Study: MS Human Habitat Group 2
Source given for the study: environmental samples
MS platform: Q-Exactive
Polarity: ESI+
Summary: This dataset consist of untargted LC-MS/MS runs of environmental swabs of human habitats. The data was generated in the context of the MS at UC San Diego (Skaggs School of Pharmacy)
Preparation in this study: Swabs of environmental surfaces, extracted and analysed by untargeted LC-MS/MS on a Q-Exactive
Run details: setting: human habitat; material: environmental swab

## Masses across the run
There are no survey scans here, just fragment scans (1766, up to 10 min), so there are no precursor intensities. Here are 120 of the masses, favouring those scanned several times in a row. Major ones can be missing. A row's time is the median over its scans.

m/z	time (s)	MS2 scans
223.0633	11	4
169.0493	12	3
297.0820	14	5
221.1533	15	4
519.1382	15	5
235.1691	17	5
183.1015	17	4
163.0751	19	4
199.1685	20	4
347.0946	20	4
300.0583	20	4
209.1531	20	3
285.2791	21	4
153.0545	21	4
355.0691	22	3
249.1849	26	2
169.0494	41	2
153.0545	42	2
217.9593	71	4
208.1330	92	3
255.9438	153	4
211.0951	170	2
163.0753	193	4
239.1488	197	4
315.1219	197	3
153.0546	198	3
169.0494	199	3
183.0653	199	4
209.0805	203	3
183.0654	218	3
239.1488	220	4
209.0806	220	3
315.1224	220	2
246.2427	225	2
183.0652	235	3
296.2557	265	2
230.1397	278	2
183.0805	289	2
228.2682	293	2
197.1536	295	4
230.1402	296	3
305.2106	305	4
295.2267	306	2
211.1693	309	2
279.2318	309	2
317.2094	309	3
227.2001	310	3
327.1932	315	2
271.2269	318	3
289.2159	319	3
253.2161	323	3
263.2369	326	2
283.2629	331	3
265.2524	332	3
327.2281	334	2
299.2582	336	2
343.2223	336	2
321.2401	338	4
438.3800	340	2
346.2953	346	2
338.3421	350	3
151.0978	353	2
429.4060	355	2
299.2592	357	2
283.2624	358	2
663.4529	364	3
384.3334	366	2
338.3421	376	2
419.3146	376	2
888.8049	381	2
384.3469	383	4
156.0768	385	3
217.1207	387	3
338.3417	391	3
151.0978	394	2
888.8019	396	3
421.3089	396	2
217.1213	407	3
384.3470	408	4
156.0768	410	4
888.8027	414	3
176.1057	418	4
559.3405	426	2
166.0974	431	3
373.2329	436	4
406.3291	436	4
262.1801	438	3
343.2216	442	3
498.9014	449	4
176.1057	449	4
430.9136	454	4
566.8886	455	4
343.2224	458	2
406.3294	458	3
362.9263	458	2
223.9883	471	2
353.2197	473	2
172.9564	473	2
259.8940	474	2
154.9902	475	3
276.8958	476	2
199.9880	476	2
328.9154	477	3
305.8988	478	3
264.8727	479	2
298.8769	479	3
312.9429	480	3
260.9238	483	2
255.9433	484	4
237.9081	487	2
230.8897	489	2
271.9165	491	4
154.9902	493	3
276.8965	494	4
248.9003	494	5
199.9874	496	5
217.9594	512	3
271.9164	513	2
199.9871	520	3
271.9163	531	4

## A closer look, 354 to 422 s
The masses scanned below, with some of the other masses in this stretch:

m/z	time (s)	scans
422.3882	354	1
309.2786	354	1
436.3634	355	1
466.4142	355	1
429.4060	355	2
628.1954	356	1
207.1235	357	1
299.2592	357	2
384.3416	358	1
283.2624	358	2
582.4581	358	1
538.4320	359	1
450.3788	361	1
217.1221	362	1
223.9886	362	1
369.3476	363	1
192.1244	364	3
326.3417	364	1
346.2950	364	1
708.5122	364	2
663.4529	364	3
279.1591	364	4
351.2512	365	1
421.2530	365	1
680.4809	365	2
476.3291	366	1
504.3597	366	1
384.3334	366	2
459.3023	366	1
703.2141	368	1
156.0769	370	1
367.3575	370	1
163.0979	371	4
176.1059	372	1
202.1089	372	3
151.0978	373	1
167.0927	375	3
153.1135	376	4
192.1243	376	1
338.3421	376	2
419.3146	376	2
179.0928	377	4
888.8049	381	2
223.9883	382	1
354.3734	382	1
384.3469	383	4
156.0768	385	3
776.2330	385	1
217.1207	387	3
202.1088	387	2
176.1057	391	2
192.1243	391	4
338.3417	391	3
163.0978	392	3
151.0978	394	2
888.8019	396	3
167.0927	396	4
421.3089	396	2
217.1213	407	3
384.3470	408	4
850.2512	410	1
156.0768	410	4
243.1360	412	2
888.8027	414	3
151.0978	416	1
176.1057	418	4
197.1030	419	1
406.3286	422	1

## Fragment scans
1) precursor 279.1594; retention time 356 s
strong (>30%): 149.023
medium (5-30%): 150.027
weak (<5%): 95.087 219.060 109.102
Likely formula C16H22O4 ([M+H]+, ion C16H23O4+). Class: Benzene and substituted derivatives.

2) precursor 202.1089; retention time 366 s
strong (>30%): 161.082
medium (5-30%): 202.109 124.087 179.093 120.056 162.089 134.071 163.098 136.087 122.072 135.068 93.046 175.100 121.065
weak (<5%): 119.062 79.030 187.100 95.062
The ion is C10H12N5+.

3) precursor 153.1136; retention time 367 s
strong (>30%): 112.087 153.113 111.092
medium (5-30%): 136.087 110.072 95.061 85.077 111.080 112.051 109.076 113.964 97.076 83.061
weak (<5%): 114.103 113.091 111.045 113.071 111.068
Assigned ions: 112.087 C5H10N3+, 111.092 C6H11N2+. The ion is C7H13N4+.

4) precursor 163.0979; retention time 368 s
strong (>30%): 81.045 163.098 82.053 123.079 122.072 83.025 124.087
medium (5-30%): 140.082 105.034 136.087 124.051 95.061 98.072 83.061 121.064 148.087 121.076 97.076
Assigned ions: 124.087 C6H10N3+, 122.072 C6H8N3+, 81.045 C4H5N2+. The ion is C8H11N4+.

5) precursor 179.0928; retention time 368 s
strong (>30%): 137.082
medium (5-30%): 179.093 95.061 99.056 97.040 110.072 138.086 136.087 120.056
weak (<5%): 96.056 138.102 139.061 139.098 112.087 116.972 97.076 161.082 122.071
Fragments: 137.082 C6H9N4+, 136.087 C7H10N3+, 110.072 C5H8N3+, 99.056 C4H7N2O+, 97.040 C4H5N2O+, 95.061 C5H7N2+. The ion is C8H11N4O+.

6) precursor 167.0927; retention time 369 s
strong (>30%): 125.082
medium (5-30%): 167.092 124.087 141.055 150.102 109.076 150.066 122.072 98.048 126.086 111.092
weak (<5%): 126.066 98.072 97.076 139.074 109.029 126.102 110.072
Fragments: 150.066 C7H8N3O+, 125.082 C5H9N4+, 124.087 C6H10N3+, 122.072 C6H8N3+, 111.092 C6H11N2+, 109.076 C6H9N2+. The ion is C7H11N4O+. Class: Organonitrogen compounds.

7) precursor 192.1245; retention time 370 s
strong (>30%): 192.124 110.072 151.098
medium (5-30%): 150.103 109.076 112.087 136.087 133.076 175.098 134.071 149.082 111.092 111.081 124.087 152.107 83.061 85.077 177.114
Assigned product ions: 151.098 C7H11N4+, 150.103 C8H12N3+, 110.072 C5H8N3+, 109.076 C6H9N2+. The ion is C9H14N5+.

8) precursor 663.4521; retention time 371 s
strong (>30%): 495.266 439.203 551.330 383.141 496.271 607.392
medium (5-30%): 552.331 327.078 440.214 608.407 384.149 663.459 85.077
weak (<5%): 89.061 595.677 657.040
Assigned product ions: 607.392 C38H56O4P+, 551.330 C34H48O4P+, 439.203 C26H32O4P+, 383.141 C22H24O4P+, 327.078 C18H16O4P+. Tris(2,4-di-tert-butylphenyl)phosphate, C42H63O4P, [M+H]+, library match (level 2). SMILES CC(C)(C)c1ccc(OP(=O)(Oc2ccc(C(C)(C)C)cc2C(C)(C)C)Oc2ccc(C(C)(C)C)cc2C(C)(C)C)c(C(C)(C)C)c1

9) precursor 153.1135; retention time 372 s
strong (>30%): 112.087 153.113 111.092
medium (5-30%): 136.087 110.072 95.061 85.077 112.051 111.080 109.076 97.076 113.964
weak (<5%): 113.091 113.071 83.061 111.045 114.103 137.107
Fragment formulas: 112.087 C5H10N3+, 111.092 C6H11N2+. The ion is C7H13N4+.

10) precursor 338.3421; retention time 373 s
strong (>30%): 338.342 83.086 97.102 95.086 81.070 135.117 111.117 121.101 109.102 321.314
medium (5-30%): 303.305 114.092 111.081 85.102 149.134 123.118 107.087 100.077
Assigned product ions: 135.117 C10H15+, 111.117 C8H15+, 97.102 C7H13+, 95.086 C7H11+, 83.086 C6H11+, 81.070 C6H9+. The ion is C22H44NO+. Class: Fatty Acyls.

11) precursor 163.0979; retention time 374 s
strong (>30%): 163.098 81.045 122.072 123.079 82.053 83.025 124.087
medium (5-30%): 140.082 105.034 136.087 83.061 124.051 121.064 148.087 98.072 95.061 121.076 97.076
Fragments: 136.087 C7H10N3+, 124.087 C6H10N3+, 122.072 C6H8N3+, 81.045 C4H5N2+. The ion is C8H11N4+.

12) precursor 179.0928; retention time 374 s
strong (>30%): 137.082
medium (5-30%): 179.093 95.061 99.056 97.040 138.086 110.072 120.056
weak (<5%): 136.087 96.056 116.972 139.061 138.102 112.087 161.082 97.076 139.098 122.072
Fragments: 137.082 C6H9N4+, 120.056 C6H6N3+, 110.072 C5H8N3+, 99.056 C4H7N2O+, 97.040 C4H5N2O+, 95.061 C5H7N2+. The ion is C8H11N4O+.

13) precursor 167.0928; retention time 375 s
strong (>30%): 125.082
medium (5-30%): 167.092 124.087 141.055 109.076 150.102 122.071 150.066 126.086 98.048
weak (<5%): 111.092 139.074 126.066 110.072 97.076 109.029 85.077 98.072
Fragment formulas: 150.066 C7H8N3O+, 125.082 C5H9N4+, 124.087 C6H10N3+, 122.071 C6H8N3+, 111.092 C6H11N2+, 109.076 C6H9N2+. The ion is C7H11N4O+.

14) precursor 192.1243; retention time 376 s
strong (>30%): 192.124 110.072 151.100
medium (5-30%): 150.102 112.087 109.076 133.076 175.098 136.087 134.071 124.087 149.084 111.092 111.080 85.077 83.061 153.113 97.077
Fragments: 175.098 C9H11N4+, 150.102 C8H12N3+, 133.076 C8H9N2+, 112.087 C5H10N3+, 110.072 C5H8N3+, 109.076 C6H9N2+. The ion is C9H14N5+.

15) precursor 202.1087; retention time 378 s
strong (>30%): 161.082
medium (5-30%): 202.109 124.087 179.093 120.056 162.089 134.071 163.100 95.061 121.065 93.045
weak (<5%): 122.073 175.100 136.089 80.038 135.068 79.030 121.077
Fragments: 163.100 C8H11N4+, 161.082 C8H9N4+, 134.071 C7H8N3+, 124.087 C6H10N3+, 120.056 C6H6N3+, 95.061 C5H7N2+. The ion is C10H12N5+.

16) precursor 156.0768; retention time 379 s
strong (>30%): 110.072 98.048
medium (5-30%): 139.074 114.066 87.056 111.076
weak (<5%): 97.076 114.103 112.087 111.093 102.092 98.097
Assigned ions: 114.066 C4H8N3O+, 110.072 C5H8N3+, 97.076 C5H9N2+, 87.056 C3H7N2O+. Likely formula C6H9N3O2 ([M+H]+, ion C6H10N3O2+).

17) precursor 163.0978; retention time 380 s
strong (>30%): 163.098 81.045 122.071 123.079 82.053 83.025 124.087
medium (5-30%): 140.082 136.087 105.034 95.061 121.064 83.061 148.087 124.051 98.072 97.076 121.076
Assigned product ions: 136.087 C7H10N3+, 124.087 C6H10N3+, 122.071 C6H8N3+, 81.045 C4H5N2+. The ion is C8H11N4+.

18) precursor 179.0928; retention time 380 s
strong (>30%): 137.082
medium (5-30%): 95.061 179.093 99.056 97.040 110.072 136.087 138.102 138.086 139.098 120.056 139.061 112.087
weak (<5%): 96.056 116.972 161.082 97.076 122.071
Assigned ions: 137.082 C6H9N4+, 95.061 C5H7N2+. The ion is C8H11N4O+.

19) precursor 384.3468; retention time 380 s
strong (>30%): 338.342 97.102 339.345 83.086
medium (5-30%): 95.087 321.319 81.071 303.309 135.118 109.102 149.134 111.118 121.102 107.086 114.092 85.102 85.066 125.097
Fragment formulas: 338.342 C22H44NO+, 97.102 C7H13+, 83.086 C6H11+. Likely formula C23H45NO3 ([M+H]+, ion C23H46NO3+).
Ranked candidates for C23H45NO3 [M+H]+: 9% 23-amino-23-oxotricosanoic acid, NC(=O)CCCCCCCCCCCCCCCCCCCCCC(=O)O; 5% 2-amino-8-oxotricosanoic acid, CCCCCCCCCCCCCCCC(=O)CCCCCC(N)C(=O)O; 86% something else

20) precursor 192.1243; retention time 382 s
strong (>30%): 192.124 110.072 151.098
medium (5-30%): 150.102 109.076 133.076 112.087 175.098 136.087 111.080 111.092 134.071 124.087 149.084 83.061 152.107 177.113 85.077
Assigned product ions: 151.098 C7H11N4+, 150.102 C8H12N3+, 110.072 C5H8N3+, 109.076 C6H9N2+. The ion is C9H14N5+.

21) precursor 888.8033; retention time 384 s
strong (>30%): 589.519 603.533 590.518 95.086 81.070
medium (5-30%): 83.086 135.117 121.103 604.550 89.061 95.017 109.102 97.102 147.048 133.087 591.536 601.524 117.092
Fragment formulas: 590.518 C37H68NO4+, 589.519 C38H69O4+, 95.086 C7H11+. The ion is C56H106NO6+. Class: Glycerolipids.

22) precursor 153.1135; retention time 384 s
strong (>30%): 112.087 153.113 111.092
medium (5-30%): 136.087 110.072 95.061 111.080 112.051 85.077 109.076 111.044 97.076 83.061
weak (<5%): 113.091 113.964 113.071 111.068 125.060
Assigned ions: 136.087 C7H10N3+, 112.087 C5H10N3+, 111.092 C6H11N2+, 110.072 C5H8N3+, 95.061 C5H7N2+, 85.077 C4H9N2+. The ion is C7H13N4+.

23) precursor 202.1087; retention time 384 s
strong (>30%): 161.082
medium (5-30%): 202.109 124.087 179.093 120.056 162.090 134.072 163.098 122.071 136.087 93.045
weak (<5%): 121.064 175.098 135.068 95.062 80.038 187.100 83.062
Assigned product ions: 161.082 C8H9N4+, 124.087 C6H10N3+. The ion is C10H12N5+.

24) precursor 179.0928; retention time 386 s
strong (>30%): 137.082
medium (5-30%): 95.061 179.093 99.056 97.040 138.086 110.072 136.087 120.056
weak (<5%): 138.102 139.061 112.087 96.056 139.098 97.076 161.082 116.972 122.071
Fragments: 137.082 C6H9N4+, 99.056 C4H7N2O+, 95.061 C5H7N2+. The ion is C8H11N4O+.

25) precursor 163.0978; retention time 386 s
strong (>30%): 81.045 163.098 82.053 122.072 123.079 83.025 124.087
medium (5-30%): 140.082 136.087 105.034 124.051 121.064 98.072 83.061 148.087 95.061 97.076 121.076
Assigned product ions: 136.087 C7H10N3+, 124.087 C6H10N3+, 122.072 C6H8N3+, 81.045 C4H5N2+. The ion is C8H11N4+.

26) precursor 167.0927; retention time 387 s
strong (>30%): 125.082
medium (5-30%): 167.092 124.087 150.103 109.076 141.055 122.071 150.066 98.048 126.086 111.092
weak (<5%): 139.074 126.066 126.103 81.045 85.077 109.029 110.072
Fragment formulas: 125.082 C5H9N4+, 124.087 C6H10N3+, 109.076 C6H9N2+. The ion is C7H11N4O+. Class: Organonitrogen compounds.

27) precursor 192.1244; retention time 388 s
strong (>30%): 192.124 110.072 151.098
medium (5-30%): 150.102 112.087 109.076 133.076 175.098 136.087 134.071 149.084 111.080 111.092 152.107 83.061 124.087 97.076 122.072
Peaks explained: 151.098 C7H11N4+, 150.102 C8H12N3+, 133.076 C8H9N2+, 112.087 C5H10N3+, 110.072 C5H8N3+, 109.076 C6H9N2+. The ion is C9H14N5+.

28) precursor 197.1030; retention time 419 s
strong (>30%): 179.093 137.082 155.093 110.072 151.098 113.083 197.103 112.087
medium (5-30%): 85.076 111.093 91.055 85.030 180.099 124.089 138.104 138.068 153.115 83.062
Peaks explained: 179.093 C8H11N4O+, 155.093 C6H11N4O+, 151.098 C7H11N4+, 137.082 C6H9N4+, 113.083 C4H9N4+, 110.072 C5H8N3+. Likely formula C8H12N4O2 ([M+H]+, ion C8H13N4O2+).

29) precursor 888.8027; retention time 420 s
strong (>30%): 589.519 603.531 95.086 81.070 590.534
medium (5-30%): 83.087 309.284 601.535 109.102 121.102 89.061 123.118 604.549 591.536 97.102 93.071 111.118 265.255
Fragment formulas: 589.519 C38H69O4+, 95.086 C7H11+, 83.087 C6H11+, 81.070 C6H9+. Likely formula C56H102O6 ([M+NH4]+, ion C56H106NO6+). Class: Glycerolipids.

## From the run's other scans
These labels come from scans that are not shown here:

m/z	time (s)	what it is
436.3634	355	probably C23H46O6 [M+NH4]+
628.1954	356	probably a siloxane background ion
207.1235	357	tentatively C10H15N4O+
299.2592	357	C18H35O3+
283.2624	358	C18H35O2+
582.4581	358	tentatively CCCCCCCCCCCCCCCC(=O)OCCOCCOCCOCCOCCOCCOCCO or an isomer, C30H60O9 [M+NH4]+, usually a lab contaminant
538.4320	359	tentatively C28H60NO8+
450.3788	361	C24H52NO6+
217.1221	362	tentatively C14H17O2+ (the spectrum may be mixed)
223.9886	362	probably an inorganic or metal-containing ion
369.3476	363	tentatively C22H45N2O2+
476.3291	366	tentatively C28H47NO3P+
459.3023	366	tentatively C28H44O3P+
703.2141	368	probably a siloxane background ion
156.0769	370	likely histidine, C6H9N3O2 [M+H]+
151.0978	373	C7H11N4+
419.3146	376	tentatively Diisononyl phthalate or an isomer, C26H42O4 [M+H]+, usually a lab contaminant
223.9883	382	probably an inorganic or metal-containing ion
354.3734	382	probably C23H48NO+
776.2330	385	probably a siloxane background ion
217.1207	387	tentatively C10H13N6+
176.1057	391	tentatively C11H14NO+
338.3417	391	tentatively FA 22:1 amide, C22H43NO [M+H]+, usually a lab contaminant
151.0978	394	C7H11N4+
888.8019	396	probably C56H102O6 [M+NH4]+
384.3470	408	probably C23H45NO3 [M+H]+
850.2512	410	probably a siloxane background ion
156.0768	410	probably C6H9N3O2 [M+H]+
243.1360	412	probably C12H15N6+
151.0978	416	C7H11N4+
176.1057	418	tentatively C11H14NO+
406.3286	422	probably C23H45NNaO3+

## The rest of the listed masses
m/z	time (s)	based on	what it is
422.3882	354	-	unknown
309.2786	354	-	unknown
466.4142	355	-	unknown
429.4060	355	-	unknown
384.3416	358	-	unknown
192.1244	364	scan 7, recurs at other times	C9H14N5+ (perhaps background, or a peak's tail)
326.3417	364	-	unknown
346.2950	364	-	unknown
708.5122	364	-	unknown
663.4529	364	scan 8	putatively Tris(2,4-di-tert-butylphenyl)phosphate, C42H63O4P [M+H]+, usually a lab contaminant
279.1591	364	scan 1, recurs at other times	probably C16H22O4 [M+H]+ (perhaps background, or a peak's tail)
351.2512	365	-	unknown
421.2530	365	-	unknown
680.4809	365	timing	probably [M+NH4]+ of the molecule that gives 663.4529 (putatively Tris(2,4-di-tert-butylphenyl)phosphate), usually a lab contaminant
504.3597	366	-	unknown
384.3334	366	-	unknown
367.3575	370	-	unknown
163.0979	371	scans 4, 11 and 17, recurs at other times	C8H11N4+ (perhaps background, or a peak's tail)
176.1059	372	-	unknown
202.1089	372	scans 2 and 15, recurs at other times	C10H12N5+ (perhaps background, or a peak's tail)
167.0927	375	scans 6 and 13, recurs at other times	C7H11N4O+ (perhaps background, or a peak's tail)
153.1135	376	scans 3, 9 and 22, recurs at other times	C7H13N4+ (perhaps background, or a peak's tail)
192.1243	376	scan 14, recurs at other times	C9H14N5+ (perhaps background, or a peak's tail)
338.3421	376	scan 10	C22H44NO+
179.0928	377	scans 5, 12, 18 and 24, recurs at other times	C8H11N4O+ (perhaps background, or a peak's tail)
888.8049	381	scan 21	C56H106NO6+
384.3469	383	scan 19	probably C23H45NO3 [M+H]+
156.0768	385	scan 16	probably C6H9N3O2 [M+H]+
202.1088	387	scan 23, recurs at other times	C10H12N5+ (perhaps background, or a peak's tail)
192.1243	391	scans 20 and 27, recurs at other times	C9H14N5+ (perhaps background, or a peak's tail)
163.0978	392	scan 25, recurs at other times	C8H11N4+ (perhaps background, or a peak's tail)
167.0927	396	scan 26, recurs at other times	C7H11N4O+ (perhaps background, or a peak's tail)
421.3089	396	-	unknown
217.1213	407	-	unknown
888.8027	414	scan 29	probably C56H102O6 [M+NH4]+
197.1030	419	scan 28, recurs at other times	probably C8H12N4O2 [M+H]+ (perhaps background, or a peak's tail)

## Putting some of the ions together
- At 364 s, 2 masses probably come from one molecule, putatively Tris(2,4-di-tert-butylphenyl)phosphate (C42H63O4P), usually a lab contaminant: 663.4529 [M+H]+ and 680.4809 [M+NH4]+.